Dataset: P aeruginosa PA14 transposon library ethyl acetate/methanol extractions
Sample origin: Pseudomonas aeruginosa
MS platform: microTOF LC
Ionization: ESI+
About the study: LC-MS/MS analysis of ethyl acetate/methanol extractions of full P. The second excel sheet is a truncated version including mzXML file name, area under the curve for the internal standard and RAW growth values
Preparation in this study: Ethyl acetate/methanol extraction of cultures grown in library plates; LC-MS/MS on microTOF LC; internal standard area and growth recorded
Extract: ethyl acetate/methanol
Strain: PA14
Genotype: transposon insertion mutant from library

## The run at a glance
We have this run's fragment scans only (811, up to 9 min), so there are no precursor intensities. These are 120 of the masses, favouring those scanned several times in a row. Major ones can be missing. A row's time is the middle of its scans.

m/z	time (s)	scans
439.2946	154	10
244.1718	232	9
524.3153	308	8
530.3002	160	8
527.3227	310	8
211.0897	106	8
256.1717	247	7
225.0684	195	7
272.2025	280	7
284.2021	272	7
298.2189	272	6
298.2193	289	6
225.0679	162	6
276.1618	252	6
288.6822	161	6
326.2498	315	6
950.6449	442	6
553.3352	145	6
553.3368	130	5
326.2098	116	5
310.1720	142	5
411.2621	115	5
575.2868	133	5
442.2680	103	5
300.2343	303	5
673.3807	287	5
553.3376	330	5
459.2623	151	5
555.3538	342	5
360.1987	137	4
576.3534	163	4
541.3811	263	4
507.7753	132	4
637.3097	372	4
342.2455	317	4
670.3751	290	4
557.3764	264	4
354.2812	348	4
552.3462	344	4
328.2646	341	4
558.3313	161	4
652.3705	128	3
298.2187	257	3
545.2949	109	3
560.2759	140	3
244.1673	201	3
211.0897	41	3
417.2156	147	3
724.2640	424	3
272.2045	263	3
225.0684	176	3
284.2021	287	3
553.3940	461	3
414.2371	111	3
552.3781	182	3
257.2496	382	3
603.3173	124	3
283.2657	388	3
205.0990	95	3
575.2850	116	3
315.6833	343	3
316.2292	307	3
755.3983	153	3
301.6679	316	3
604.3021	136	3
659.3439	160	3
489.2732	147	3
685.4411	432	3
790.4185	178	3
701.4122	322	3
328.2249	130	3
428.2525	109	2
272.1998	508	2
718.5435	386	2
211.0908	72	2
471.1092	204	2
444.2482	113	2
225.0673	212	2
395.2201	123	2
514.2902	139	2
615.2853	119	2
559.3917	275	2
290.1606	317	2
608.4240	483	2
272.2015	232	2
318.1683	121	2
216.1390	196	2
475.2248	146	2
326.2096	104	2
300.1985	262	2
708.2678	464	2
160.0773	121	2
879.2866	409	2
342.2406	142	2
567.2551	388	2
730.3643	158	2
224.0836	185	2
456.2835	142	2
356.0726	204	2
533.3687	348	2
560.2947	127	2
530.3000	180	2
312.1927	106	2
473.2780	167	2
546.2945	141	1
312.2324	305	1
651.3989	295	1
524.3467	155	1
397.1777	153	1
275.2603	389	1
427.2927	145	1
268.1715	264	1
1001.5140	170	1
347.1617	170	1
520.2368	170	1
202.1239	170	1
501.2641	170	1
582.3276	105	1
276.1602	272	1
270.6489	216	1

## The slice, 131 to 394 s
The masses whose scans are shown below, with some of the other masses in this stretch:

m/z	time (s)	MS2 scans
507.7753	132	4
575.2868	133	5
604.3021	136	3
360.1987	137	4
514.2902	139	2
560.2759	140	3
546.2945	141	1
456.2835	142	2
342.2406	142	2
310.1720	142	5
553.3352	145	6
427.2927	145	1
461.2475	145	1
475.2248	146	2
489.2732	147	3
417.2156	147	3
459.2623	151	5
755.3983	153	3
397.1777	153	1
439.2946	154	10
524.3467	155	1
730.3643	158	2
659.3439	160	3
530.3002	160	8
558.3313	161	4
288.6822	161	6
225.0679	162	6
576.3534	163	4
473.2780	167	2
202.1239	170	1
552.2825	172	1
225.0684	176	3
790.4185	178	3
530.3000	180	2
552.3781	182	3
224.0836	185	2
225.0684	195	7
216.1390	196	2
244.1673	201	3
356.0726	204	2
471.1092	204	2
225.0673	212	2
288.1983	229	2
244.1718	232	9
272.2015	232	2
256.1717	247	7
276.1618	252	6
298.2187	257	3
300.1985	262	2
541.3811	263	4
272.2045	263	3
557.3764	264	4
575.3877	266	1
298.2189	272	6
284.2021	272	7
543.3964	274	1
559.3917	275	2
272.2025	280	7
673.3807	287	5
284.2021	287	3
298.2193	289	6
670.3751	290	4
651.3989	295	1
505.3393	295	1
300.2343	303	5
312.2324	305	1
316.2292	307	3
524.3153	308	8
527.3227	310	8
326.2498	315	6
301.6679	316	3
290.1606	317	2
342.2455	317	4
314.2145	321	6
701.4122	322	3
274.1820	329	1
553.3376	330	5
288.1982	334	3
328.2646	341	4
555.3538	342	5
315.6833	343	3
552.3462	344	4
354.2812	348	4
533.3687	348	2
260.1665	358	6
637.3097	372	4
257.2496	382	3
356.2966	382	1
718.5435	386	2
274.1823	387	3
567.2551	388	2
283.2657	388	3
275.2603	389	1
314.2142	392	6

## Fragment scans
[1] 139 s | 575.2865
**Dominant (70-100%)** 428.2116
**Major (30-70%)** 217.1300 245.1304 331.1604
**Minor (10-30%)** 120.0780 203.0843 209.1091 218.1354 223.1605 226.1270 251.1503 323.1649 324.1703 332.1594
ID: [M+H]+ of C27H38N6O8; probably NC(=O)CCC(NC(=O)C1CCCN1C(=O)C1CCCN1C(=O)C(N)Cc1ccccc1)C(=O)NC(CO)C(=O)O or a near isomer. Estimated probability 0.71. Class: Polypeptides. A better scan would help confirm this.
Annotated peaks: 203.0843: C16H11+; 209.1091: C14H13N2+; 217.1300: C8H17N4O3+; 226.1270: C8H20NO6+

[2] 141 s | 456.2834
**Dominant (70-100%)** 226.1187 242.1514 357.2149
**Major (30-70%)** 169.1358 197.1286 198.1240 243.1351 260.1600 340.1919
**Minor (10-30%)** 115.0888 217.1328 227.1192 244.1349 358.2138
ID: C21H38N5O6+; most likely C21H37N5O6 as [M+H]+. No structure assigned. A better scan would help confirm this. Estimated probability 0.80.
Annotated peaks: 197.1286: C10H17N2O2+; 198.1240: C9H16N3O2+; 217.1328: C13H17N2O+; 226.1187: C10H16N3O3+; 244.1349: C15H18NO2+; 260.1600: C11H22N3O4+; 357.2149: C16H29N4O5+; 358.2138: C20H28N3O3+
Chance of each structure for C21H37N5O6 [M+H]+: CC(C)CC(NC(=O)C(CCC(N)=O)NC(=O)C1CCCN1C(=O)C(N)C(C)C)C(=O)O (in silico) 0.11; CCC(C)C(NC(=O)C(CCC(N)=O)NC(=O)C1CCCN1C(=O)C(N)C(C)C)C(=O)O (in silico) 0.04; not listed 0.85

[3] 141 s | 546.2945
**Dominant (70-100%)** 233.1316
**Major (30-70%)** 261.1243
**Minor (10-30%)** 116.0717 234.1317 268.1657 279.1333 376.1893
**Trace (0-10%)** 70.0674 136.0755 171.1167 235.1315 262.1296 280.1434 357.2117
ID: [M+H]+ of C27H39N5O7; a weak lead is CC(N)C(=O)NC(C(=O)N1CCCC1C(=O)NC(Cc1ccc(O)cc1)C(=O)N1CCCC1C(=O)O)C(C)C or something close to it. Estimated probability 0.52. Class: Polypeptides.
Annotated peaks: 116.0717: C5H10NO2+; 136.0755: C8H10NO+; 171.1167: C13H15+; 233.1316: C18H17+; 234.1317: C10H20NO5+; 268.1657: C13H22N3O3+; 279.1333: C14H19N2O4+; 357.2117: C16H29N4O5+
Chance of each structure for C27H39N5O7 [M+H]+: CC(N)C(=O)NC(C(=O)N1CCCC1C(=O)NC(Cc1ccc(O)cc1)C(=O)N1CCCC1C(=O)O)C(C)C 0.33; not listed 0.67

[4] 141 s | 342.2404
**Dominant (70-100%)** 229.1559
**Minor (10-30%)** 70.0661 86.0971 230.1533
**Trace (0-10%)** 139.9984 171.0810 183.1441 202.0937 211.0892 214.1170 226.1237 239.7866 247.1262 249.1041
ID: [M+H]+ of C17H31N3O4; a weak lead is diprotin A, CCC(C)C(N)C(=O)N1CCCC1C(=O)NC(C(=O)O)C(C)CC or something close to it. Estimated probability 0.58.
Annotated peaks: 70.0661: C4H8N+; 86.0971: C5H12N+; 171.0810: C12H11O+; 214.1170: C9H16N3O3+; 230.1533: C15H20NO+
Chance of each structure for C17H31N3O4 [M+H]+: diprotin A, CCC(C)C(N)C(=O)N1CCCC1C(=O)NC(C(=O)O)C(C)CC 0.32; Ile-Pro-Leu, CCC(C)C(N)C(=O)N1CCCC1C(=O)NC(CC(C)C)C(=O)O 0.05; not listed 0.63

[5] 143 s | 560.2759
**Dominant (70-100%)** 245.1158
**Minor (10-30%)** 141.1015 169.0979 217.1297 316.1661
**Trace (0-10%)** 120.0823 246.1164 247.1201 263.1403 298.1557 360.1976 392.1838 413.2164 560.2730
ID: [M+H]+ of C27H37N5O8; probably CC(N)C(=O)N1CCCC1C(=O)NC(Cc1ccccc1)C(=O)N1CCCC1C(=O)NC(CCC(=O)O)C(=O)O or a near isomer. Estimated probability 0.75. Class: Polypeptides.
Annotated peaks: 120.0823: C8H10N+; 141.1015: C7H13N2O+; 169.0979: C8H13N2O2+; 217.1297: C8H17N4O3+; 560.2730: C27H38N5O8+ precursor

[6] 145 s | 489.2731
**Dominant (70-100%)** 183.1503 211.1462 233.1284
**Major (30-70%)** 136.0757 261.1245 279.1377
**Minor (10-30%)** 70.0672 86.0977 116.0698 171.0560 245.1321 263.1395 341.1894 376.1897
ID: [M+H]+ of C25H36N4O6; a weak lead is CC(C)CC(N)C(=O)N1CCCC1C(=O)NC(Cc1ccc(O)cc1)C(=O)N1CCCC1C(=O)O or something close to it. Estimated probability 0.52.
Annotated peaks: 86.0977: C5H12N+; 116.0698: C5H10NO2+; 136.0757: C8H10NO+; 171.0560: C10H7N2O+; 183.1503: C10H19N2O+; 233.1284: C13H17N2O2+; 245.1321: C19H17+; 263.1395: C14H19N2O3+; 279.1377: C19H19O2+
Chance of each structure for C25H36N4O6 [M+H]+: CC(C)CC(N)C(=O)N1CCCC1C(=O)NC(Cc1ccc(O)cc1)C(=O)N1CCCC1C(=O)O 0.34; CCC(C)C(N)C(=O)N1CCCC1C(=O)NC(Cc1ccc(O)cc1)C(=O)N1CCCC1C(=O)O (in silico) 0.06; not listed 0.60

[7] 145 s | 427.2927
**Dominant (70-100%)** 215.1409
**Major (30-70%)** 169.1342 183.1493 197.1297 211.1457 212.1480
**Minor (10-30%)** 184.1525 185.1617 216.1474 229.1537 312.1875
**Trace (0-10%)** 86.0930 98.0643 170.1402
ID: C21H39N4O5+; most likely C21H38N4O5 as [M+H]+. No structure assigned. Estimated probability 0.90. Class: Polypeptides.
Annotated peaks: 169.1342: C9H17N2O+; 183.1493: C10H19N2O+; 197.1297: C10H17N2O2+; 229.1537: C11H21N2O3+
Chance of each structure for C21H38N4O5 [M+H]+: CC(C)CC(NC(=O)C(N)C(C)C)C(=O)N1CCCC1C(=O)NC(C(=O)O)C(C)C 0.23; CCC(C)C(NC(=O)C(N)C(C)C)C(=O)N1CCCC1C(=O)NC(C(=O)O)C(C)C (in silico) 0.09; not listed 0.68

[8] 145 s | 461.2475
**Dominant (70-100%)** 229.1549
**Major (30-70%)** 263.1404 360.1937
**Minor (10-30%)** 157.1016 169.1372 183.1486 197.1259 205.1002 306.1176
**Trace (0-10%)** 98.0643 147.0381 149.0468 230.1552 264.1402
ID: Best ion formula, uncertain: C20H37N4O6S+. A better scan would help confirm this. Estimated probability 0.66.
Annotated peaks: 147.0381: C4H7N2O4+; 149.0468: C6H5N4O+; 157.1016: C12H13+; 183.1486: C10H19N2O+; 197.1259: C5H17N4O4+; 229.1549: C11H21N2O3+
Chance of each structure for C20H36N4O6S [M+H]+: CCC(C)C(NC(=O)C1CCCN1C(=O)C(CCSC)NC(=O)C(N)C(C)O)C(=O)O (in silico) 0.08; CSCCC(NC(=O)C(N)C(C)O)C(=O)N1CCCC1C(=O)NC(CC(C)C)C(=O)O (in silico) 0.04; not listed 0.88

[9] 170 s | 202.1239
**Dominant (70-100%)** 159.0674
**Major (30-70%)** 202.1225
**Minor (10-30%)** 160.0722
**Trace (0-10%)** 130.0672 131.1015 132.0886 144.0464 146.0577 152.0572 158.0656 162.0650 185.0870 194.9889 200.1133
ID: [M+H]+ of C13H15NO; best candidate, uncertain: 2-butyl-1H-quinolin-4-one, CCCCc1cc(=O)c2ccccc2[nH]1. A better scan would help confirm this. Estimated probability 0.55.
Chance of each structure for C13H15NO [M+H]+: 2-butyl-1H-quinolin-4-one, CCCCc1cc(=O)c2ccccc2[nH]1 0.55; 2-(2-methylpropyl)-1H-quinolin-4-one, CC(C)Cc1cc(=O)c2ccccc2[nH]1 0.03; not listed 0.42

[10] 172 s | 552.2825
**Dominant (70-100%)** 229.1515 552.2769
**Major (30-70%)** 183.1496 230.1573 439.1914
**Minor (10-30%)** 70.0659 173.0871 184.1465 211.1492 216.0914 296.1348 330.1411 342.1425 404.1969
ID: [M+Na]+ of C27H39N5O6; a weak lead is CCC(C)C(NC(=O)C1CCCN1C(=O)CNC(=O)C1CCCN1C(=O)C(N)Cc1ccccc1)C(=O)O or something close to it. This ion alone may not settle the call. Estimated probability 0.51.
Annotated peaks: 70.0659: C4H8N+; 183.1496: C10H19N2O+; 211.1492: C16H19+; 229.1515: C9H22N2NaO3+; 552.2769: C27H39N5NaO6+ precursor

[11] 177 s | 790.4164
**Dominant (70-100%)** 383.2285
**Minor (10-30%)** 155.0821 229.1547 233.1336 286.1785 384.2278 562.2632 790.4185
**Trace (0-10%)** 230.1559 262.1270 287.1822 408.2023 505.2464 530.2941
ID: [M+H]+ of C41H55N7O9; a weak lead is CCC(C)C(NC(=O)C1CCCN1C(=O)CNC(=O)C1CCCN1C(=O)C(Cc1ccccc1)NC(=O)C1CCCN1C(=O)C(N)Cc1ccc(O)cc1)C(=O)O or something close to it. Estimated probability 0.66.
Annotated peaks: 155.0821: C7H11N2O2+; 229.1547: C11H21N2O3+; 790.4185: C41H56N7O9+ precursor

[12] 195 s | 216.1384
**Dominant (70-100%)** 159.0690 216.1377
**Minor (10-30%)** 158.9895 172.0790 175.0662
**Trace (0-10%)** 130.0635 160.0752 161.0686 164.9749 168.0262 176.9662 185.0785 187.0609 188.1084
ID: C14H18NO+; most likely C14H17NO as [M+H]+. No structure assigned. A better scan would help confirm this. Estimated probability 0.71.
Annotated peaks: 130.0635: C9H8N+; 188.1084: C12H14NO+; 216.1377: C14H18NO+ precursor

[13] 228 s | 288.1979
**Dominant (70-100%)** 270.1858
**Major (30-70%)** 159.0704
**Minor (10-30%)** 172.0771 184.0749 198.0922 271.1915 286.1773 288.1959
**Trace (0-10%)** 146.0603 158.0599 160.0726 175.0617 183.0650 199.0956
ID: Best ion formula, uncertain: C18H26NO2+. A better scan would help confirm this. Estimated probability 0.73.
Annotated peaks: 146.0603: C9H8NO+; 172.0771: C11H10NO+; 270.1858: C18H24NO+; 288.1959: C18H26NO2+ precursor

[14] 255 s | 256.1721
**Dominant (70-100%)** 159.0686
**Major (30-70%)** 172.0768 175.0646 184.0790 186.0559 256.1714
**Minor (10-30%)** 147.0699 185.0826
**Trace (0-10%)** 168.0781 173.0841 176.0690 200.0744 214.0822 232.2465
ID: Reads as calcium adduct ion (CaC13H28O2+). Estimated probability 0.65.

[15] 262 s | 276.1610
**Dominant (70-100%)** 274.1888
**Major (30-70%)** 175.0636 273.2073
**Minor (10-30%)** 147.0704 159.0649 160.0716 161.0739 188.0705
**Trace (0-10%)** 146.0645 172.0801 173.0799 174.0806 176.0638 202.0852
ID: C16H22NO3+; most likely C16H21NO3 as [M+H]+. No structure assigned. Much of the strong signal is not assigned to this ion.

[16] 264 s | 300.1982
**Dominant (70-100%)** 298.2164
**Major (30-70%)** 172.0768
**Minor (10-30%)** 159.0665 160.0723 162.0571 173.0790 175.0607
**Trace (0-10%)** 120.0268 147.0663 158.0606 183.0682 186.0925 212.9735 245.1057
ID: Reads as calcium adduct ion (CaC18H30N+). Estimated probability 0.54.

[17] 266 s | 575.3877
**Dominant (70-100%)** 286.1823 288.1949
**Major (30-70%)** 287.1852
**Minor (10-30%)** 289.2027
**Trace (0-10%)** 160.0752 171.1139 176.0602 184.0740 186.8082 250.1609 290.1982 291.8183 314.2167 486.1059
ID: C36H51N2O4+; most likely C18H25NO2 as [2M+H]+. No structure assigned. This ion alone may not settle the call. Estimated probability 0.77.
Annotated peaks: 171.1139: C8H15N2O2+; 286.1823: C18H24NO2+; 288.1949: C18H26NO2+

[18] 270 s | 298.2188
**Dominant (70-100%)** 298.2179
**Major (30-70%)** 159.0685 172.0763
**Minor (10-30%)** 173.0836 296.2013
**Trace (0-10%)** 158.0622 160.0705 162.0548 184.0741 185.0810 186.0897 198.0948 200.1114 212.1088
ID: [M+H]+ of C20H27NO; a weak lead is CCCCCCCCC=CCc1cc(=O)c2ccccc2[nH]1 or something close to it. Estimated probability 0.50. Class: Quinolines and derivatives.
Annotated peaks: 172.0763: C11H10NO+; 186.0897: C12H12NO+; 212.1088: C14H14NO+; 298.2179: C20H28NO+ precursor

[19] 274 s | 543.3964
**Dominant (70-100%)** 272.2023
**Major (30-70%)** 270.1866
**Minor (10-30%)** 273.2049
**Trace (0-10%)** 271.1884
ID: Best ion formula, uncertain: C36H51N2O2+. Estimated probability 0.76.
Annotated peaks: 270.1866: C18H24NO+; 272.2023: C18H26NO+

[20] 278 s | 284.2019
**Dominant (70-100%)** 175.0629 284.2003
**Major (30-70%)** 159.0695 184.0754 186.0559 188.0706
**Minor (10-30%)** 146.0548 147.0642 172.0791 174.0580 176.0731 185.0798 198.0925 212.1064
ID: Reads as calcium adduct ion (CaC13H30N3O+). Estimated probability 0.91.

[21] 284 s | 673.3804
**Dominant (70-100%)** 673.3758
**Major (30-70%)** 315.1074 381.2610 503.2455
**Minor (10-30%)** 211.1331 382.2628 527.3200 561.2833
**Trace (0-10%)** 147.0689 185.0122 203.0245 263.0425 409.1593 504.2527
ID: Best ion formula, uncertain: C32H58NaO13+. A better scan would help confirm this. Estimated probability 0.77.
Annotated peaks: 211.1331: C12H19O3+; 263.0425: C9H11O9+; 527.3200: C26H48NaO9+; 561.2833: C25H46NaO12+; 673.3758: C32H58NaO13+ precursor
Chance of each structure for C32H58O13 [M+Na]+: Rha-Rha-C10-C10, CCCCCCCC(CC(=O)O)OC(=O)CC(CCCCCCC)OC1OC(C)C(O)C(O)C1OC1OC(C)C(O)C(O)C1O 0.28; CCCCCCCC(CC(=O)O)OC(=O)CC(CCCCCCC)OC1OC(C)C(O)C(OC2OC(C)C(O)C(O)C2O)C1O 0.06; CCCCCC(C)C(CC(=O)O)OC(=O)CC(OC1OC(C)C(O)C(O)C1OC1OC(C)C(O)C(O)C1O)C(C)CCCCC 0.03; not listed 0.63

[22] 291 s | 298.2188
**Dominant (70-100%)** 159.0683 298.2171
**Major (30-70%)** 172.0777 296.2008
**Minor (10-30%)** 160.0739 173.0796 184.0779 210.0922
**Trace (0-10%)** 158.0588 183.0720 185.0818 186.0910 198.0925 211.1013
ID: Best ion formula, uncertain: C20H28NO+. A better scan would help confirm this.

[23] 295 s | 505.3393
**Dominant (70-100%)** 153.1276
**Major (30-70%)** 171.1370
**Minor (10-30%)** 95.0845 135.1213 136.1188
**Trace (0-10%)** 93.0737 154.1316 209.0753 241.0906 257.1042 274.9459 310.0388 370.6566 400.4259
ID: [M+H]+ of C26H48O9; a weak lead is Rha-C10-C10, CCCCCCCC(CC(=O)O)OC(=O)CC(CCCCCCC)OC1OC(C)C(O)C(O)C1O or something close to it. A better scan would help confirm this. Estimated probability 0.51.
Annotated peaks: 95.0845: C7H11+; 153.1276: C10H17O+; 171.1370: C10H19O2+; 241.0906: C8H17O8+; 257.1042: C12H17O6+

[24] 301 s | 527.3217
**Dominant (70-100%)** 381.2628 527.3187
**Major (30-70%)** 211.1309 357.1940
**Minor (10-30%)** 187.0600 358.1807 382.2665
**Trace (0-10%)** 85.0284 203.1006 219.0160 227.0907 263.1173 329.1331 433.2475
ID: [M+Na]+ of C26H48O9; probably Rha-C10-C10, CCCCCCCC(CC(=O)O)OC(=O)CC(CCCCCCC)OC1OC(C)C(O)C(O)C1O or a near isomer. Estimated probability 0.70. Class: Fatty Acyls.
Annotated peaks: 85.0284: C4H5O2+; 187.0600: C8H11O5+; 219.0160: C7H7O8+; 357.1940: C18H29O7+; 433.2475: C21H37O9+; 527.3187: C26H48NaO9+ precursor

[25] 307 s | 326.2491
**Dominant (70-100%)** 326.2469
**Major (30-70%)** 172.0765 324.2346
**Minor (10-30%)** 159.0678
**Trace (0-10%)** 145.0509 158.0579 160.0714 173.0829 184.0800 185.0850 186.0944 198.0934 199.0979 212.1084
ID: C22H32NO+; most likely C22H31NO as [M+H]+. No structure assigned. Estimated probability 0.92. Class: Quinolines and derivatives.
Annotated peaks: 172.0765: C11H10NO+; 198.0934: C13H12NO+; 212.1084: C14H14NO+; 326.2469: C22H32NO+ precursor

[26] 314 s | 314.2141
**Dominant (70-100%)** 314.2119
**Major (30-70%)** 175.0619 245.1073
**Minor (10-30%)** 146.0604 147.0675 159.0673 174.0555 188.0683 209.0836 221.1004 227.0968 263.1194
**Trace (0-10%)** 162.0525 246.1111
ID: Best ion formula, uncertain: C20H28NO2+.

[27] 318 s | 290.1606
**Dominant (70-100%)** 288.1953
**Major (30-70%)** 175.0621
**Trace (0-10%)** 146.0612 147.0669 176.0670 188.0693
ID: Best ion formula, uncertain: C14H20N5O2+. Much of the strong signal is not assigned to this ion.

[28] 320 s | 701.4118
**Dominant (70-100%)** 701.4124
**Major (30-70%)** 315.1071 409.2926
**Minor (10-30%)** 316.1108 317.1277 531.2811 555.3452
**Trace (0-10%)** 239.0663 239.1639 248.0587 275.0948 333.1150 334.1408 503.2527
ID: Best ion formula, uncertain: C34H62NaO13+. A better scan would help confirm this. Estimated probability 0.74.
Annotated peaks: 275.0948: C8H19O10+; 503.2527: C24H39O11+; 555.3452: C28H52NaO9+; 701.4124: C34H62NaO13+ precursor

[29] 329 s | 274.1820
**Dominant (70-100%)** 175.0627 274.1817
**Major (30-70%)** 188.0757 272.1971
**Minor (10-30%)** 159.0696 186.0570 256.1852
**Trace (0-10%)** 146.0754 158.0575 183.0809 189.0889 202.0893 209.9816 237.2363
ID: Best ion formula, uncertain: C17H24NO2+. A better scan would help confirm this. Estimated probability 0.77.
Annotated peaks: 189.0889: C12H13O2+; 274.1817: C17H24NO2+ precursor
Chance of each structure for C17H23NO2 [M+H]+: 1-hydroxy-2-octylquinolin-4-one, CCCCCCCCc1cc(=O)c2ccccc2n1O 0.05; 2-heptyl-1-methoxy-4(1H)-quinolinone, CCCCCCCc1cc(=O)c2ccccc2n1OC 0.04; 3-hydroxy-2-octyl-1H-quinolin-4-one, CCCCCCCCc1nc2ccccc2c(O)c1O (in silico) 0.04; not listed 0.87

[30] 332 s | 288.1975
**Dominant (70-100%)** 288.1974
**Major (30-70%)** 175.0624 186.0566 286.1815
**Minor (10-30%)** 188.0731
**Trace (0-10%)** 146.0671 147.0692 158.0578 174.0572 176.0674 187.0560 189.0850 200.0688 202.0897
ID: Reads as calcium adduct ion (CaC17H30N+). Estimated probability 0.56.

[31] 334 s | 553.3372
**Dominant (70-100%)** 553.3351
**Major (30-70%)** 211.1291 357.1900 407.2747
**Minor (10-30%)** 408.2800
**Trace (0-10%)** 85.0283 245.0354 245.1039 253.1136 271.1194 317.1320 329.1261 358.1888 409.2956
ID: C28H50NaO9+; most likely C28H50O9 as [M+Na]+. No structure assigned. Estimated probability 0.92. Class: Fatty Acyls. A better scan would help confirm this.
Annotated peaks: 85.0283: C4H5O2+; 211.1291: C10H20NaO3+; 245.1039: C11H17O6+; 271.1194: C13H19O6+; 329.1261: C15H21O8+; 407.2747: C22H40NaO5+; 553.3351: C28H50NaO9+ precursor
Chance of each structure for C28H50O9 [M+Na]+: CCCCCCC=CCC(CC(=O)OC(CCCCCCC)CC(=O)O)OC1OC(C)C(O)C(O)C1O 0.18; CCCCCCCC=CC(CC(=O)O)OC(=O)CC(CCCCCCC)OC1OC(C)C(O)C(O)C1O (in silico) 0.06; not listed 0.76

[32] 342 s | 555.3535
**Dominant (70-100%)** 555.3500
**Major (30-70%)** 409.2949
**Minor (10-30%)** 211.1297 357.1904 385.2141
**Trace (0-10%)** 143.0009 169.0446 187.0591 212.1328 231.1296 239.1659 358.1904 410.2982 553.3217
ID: [M+Na]+ of C28H52O9; a weak lead is CCCCCCCCCC(CC(=O)O)OC(=O)CC(CCCCCCC)OC1OC(C)C(O)C(O)C1O or something close to it. Estimated probability 0.51. Class: Fatty Acyls.
Annotated peaks: 211.1297: C10H20NaO3+; 239.1659: C14H23O3+; 555.3500: C28H52NaO9+ precursor
Chance of each structure for C28H52O9 [M+Na]+: CCCCCCCCCC(CC(=O)O)OC(=O)CC(CCCCCCC)OC1OC(C)C(O)C(O)C1O 0.41; CCCCCCCCCC(CC(=O)OC(CCCCCCC)CC(=O)O)OC1OC(C)C(O)C(O)C1O 0.14; not listed 0.45

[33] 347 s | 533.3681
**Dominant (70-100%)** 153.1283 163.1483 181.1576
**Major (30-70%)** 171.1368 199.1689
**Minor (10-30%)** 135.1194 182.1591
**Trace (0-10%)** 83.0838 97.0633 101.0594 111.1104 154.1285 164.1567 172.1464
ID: [M+H]+ of C28H52O9; a weak lead is CCCCCCCCCC(CC(=O)OC(CCCCCCC)CC(=O)O)OC1OC(C)C(O)C(O)C1O or something close to it. Estimated probability 0.52. Class: Fatty Acyls.
Annotated peaks: 83.0838: C6H11+; 97.0633: C6H9O+; 101.0594: C5H9O2+; 153.1283: C10H17O+; 163.1483: C12H19+; 171.1368: C10H19O2+; 181.1576: C12H21O+; 199.1689: C12H23O2+
Chance of each structure for C28H52O9 [M+H]+: CCCCCCCCCC(CC(=O)OC(CCCCCCC)CC(=O)O)OC1OC(C)C(O)C(O)C1O 0.26; CCCCCCCCCC(CC(=O)O)OC(=O)CC(CCCCCCC)OC1OC(C)C(O)C(O)C1O 0.18; not listed 0.56

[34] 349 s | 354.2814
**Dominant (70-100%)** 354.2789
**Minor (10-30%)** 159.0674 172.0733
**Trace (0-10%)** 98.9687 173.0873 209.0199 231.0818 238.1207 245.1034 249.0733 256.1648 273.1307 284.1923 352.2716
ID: Best ion formula, uncertain: C24H36NO+. A better scan would help confirm this.

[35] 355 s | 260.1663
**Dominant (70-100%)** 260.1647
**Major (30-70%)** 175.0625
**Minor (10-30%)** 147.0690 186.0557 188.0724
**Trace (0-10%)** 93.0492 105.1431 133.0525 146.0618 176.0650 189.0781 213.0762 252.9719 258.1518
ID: C16H22NO2+; most likely C16H21NO2 as [M+H]+. No structure assigned. Estimated probability 0.77.
Annotated peaks: 146.0618: C9H8NO+; 188.0724: C11H10NO2+; 260.1647: C16H22NO2+ precursor
Chance of each structure for C16H21NO2 [M+H]+: 2-heptyl-3-hydroxy-4(1H)-Quinolone, CCCCCCCc1nc2ccccc2c(O)c1O 0.38; not listed 0.62

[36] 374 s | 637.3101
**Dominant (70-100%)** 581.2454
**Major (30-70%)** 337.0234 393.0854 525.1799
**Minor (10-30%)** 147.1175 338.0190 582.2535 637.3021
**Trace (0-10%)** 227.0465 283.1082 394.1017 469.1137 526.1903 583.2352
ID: Best ion formula, uncertain: C33H51O8P2+. Estimated probability 0.58.
Annotated peaks: 147.1175: C11H15+; 283.1082: C14H20O4P+; 393.0854: C15H23O8P2+; 469.1137: C21H27O8P2+; 525.1799: C25H35O8P2+; 581.2454: C29H43O8P2+; 637.3021: C33H51O8P2+ precursor
Chance of each structure for C33H50O8P2 [M+H]+: CC(C)(C)c1ccc(OP2(=O)OCC3(CO2)COP(=O)(Oc2ccc(C(C)(C)C)cc2C(C)(C)C)OC3)c(C(C)(C)C)c1 0.47; not listed 0.53

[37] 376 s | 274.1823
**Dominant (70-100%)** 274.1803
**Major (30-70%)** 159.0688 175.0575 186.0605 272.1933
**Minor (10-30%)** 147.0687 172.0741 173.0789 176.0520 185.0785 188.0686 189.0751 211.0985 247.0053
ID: Reads as calcium adduct ion (CaC16H28N+). Estimated probability 0.61.

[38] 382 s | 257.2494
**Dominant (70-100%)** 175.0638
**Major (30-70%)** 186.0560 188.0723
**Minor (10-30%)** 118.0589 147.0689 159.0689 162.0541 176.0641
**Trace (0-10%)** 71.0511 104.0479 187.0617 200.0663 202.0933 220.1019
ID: Best ion formula, uncertain: C16H33O2+. A better scan would help confirm this. Much of the strong signal is not assigned to this ion.

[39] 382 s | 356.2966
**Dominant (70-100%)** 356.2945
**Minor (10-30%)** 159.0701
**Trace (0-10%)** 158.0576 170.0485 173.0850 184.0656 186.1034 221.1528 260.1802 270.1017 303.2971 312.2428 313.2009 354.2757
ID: Composition C24H38NO+; not identified further. A better scan would help confirm this.

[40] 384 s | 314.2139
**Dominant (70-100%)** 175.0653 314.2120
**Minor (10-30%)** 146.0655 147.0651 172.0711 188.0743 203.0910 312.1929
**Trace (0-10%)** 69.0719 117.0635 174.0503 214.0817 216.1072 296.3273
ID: Reads as calcium adduct ion (CaC17H33NNa+). Estimated probability 0.69.

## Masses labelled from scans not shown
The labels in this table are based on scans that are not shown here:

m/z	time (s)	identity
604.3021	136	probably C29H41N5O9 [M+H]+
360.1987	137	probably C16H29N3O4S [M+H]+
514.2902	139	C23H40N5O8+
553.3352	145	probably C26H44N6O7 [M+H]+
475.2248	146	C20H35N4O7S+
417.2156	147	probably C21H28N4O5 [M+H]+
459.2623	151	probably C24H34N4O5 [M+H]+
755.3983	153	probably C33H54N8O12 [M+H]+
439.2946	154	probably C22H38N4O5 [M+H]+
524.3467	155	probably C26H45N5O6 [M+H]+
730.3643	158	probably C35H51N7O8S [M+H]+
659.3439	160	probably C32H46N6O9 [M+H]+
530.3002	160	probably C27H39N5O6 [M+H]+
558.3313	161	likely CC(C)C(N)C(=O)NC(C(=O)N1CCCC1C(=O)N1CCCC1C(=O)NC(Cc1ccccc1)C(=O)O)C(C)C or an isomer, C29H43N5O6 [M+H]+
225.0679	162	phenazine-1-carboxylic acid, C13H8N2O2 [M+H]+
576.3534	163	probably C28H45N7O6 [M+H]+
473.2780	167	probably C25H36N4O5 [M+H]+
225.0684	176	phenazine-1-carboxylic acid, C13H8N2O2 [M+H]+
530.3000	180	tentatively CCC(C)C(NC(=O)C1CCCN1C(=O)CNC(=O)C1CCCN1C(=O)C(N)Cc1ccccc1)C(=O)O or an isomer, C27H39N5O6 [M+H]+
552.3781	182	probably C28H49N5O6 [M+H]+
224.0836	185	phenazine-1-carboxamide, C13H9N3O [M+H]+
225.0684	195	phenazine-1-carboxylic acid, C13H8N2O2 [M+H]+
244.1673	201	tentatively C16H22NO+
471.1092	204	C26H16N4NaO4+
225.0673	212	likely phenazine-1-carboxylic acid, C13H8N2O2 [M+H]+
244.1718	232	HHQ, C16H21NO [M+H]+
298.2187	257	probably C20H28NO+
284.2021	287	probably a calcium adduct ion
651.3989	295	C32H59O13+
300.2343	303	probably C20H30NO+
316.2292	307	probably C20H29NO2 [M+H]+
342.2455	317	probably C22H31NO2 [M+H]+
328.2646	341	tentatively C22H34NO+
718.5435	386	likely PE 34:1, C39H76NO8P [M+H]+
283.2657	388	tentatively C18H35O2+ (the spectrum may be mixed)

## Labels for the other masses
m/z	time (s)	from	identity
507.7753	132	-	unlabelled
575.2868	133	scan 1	likely NC(=O)CCC(NC(=O)C1CCCN1C(=O)C1CCCN1C(=O)C(N)Cc1ccccc1)C(=O)NC(CO)C(=O)O or an isomer, C27H38N6O8 [M+H]+
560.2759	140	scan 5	likely CC(N)C(=O)N1CCCC1C(=O)NC(Cc1ccccc1)C(=O)N1CCCC1C(=O)NC(CCC(=O)O)C(=O)O or an isomer, C27H37N5O8 [M+H]+
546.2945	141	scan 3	tentatively CC(N)C(=O)NC(C(=O)N1CCCC1C(=O)NC(Cc1ccc(O)cc1)C(=O)N1CCCC1C(=O)O)C(C)C or an isomer, C27H39N5O7 [M+H]+
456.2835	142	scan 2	probably C21H37N5O6 [M+H]+
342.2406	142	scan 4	tentatively diprotin A or an isomer, C17H31N3O4 [M+H]+
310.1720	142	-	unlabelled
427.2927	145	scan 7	probably C21H38N4O5 [M+H]+
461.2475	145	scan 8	tentatively C20H37N4O6S+
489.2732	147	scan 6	tentatively CC(C)CC(N)C(=O)N1CCCC1C(=O)NC(Cc1ccc(O)cc1)C(=O)N1CCCC1C(=O)O or an isomer, C25H36N4O6 [M+H]+
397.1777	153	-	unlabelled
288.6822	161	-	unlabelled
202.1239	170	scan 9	tentatively 2-butyl-1H-quinolin-4-one, C13H15NO [M+H]+
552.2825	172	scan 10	tentatively CCC(C)C(NC(=O)C1CCCN1C(=O)CNC(=O)C1CCCN1C(=O)C(N)Cc1ccccc1)C(=O)O or an isomer, C27H39N5O6 [M+Na]+
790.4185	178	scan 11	tentatively CCC(C)C(NC(=O)C1CCCN1C(=O)CNC(=O)C1CCCN1C(=O)C(Cc1ccccc1)NC(=O)C1CCCN1C(=O)C(N)Cc1ccc(O)cc1)C(=O)O or an isomer, C41H55N7O9 [M+H]+
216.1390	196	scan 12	probably C14H17NO [M+H]+
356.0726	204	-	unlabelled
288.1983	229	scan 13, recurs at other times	tentatively C18H26NO2+ (perhaps background, or a peak's tail)
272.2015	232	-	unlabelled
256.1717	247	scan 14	probably a calcium adduct ion
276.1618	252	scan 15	probably C16H21NO3 [M+H]+ (the spectrum may be mixed)
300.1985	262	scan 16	probably a calcium adduct ion
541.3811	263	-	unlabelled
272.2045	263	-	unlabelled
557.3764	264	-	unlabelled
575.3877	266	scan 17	probably C18H25NO2 [2M+H]+
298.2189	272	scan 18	tentatively CCCCCCCCC=CCc1cc(=O)c2ccccc2[nH]1 or an isomer, C20H27NO [M+H]+
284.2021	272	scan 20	probably a calcium adduct ion
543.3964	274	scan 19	tentatively C36H51N2O2+
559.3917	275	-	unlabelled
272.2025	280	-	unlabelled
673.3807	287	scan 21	tentatively C32H58NaO13+
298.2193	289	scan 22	tentatively C20H28NO+
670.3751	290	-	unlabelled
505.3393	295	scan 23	tentatively Rha-C10-C10 or an isomer, C26H48O9 [M+H]+
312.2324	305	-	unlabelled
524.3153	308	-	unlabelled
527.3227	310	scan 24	likely Rha-C10-C10 or an isomer, C26H48O9 [M+Na]+
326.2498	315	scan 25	probably C22H31NO [M+H]+
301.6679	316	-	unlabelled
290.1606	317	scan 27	tentatively C14H20N5O2+ (the spectrum may be mixed)
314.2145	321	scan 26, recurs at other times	tentatively C20H28NO2+ (perhaps background, or a peak's tail)
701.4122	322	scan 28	tentatively C34H62NaO13+
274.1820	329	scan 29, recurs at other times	tentatively C17H24NO2+ (perhaps background, or a peak's tail)
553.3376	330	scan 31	probably C28H50O9 [M+Na]+
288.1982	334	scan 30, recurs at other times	probably a calcium adduct ion (perhaps background, or a peak's tail)
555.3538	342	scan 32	tentatively CCCCCCCCCC(CC(=O)O)OC(=O)CC(CCCCCCC)OC1OC(C)C(O)C(O)C1O or an isomer, C28H52O9 [M+Na]+
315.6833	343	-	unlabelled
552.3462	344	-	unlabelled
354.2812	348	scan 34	tentatively C24H36NO+
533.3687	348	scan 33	tentatively CCCCCCCCCC(CC(=O)OC(CCCCCCC)CC(=O)O)OC1OC(C)C(O)C(O)C1O or an isomer, C28H52O9 [M+H]+
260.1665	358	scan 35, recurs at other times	probably C16H21NO2 [M+H]+ (perhaps background, or a peak's tail)
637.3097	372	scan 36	tentatively C33H51O8P2+
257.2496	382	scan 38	tentatively C16H33O2+ (the spectrum may be mixed)
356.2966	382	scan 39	probably C24H38NO+
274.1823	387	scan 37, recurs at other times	probably a calcium adduct ion (perhaps background, or a peak's tail)
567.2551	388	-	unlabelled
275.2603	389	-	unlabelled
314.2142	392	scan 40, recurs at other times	probably a calcium adduct ion (perhaps background, or a peak's tail)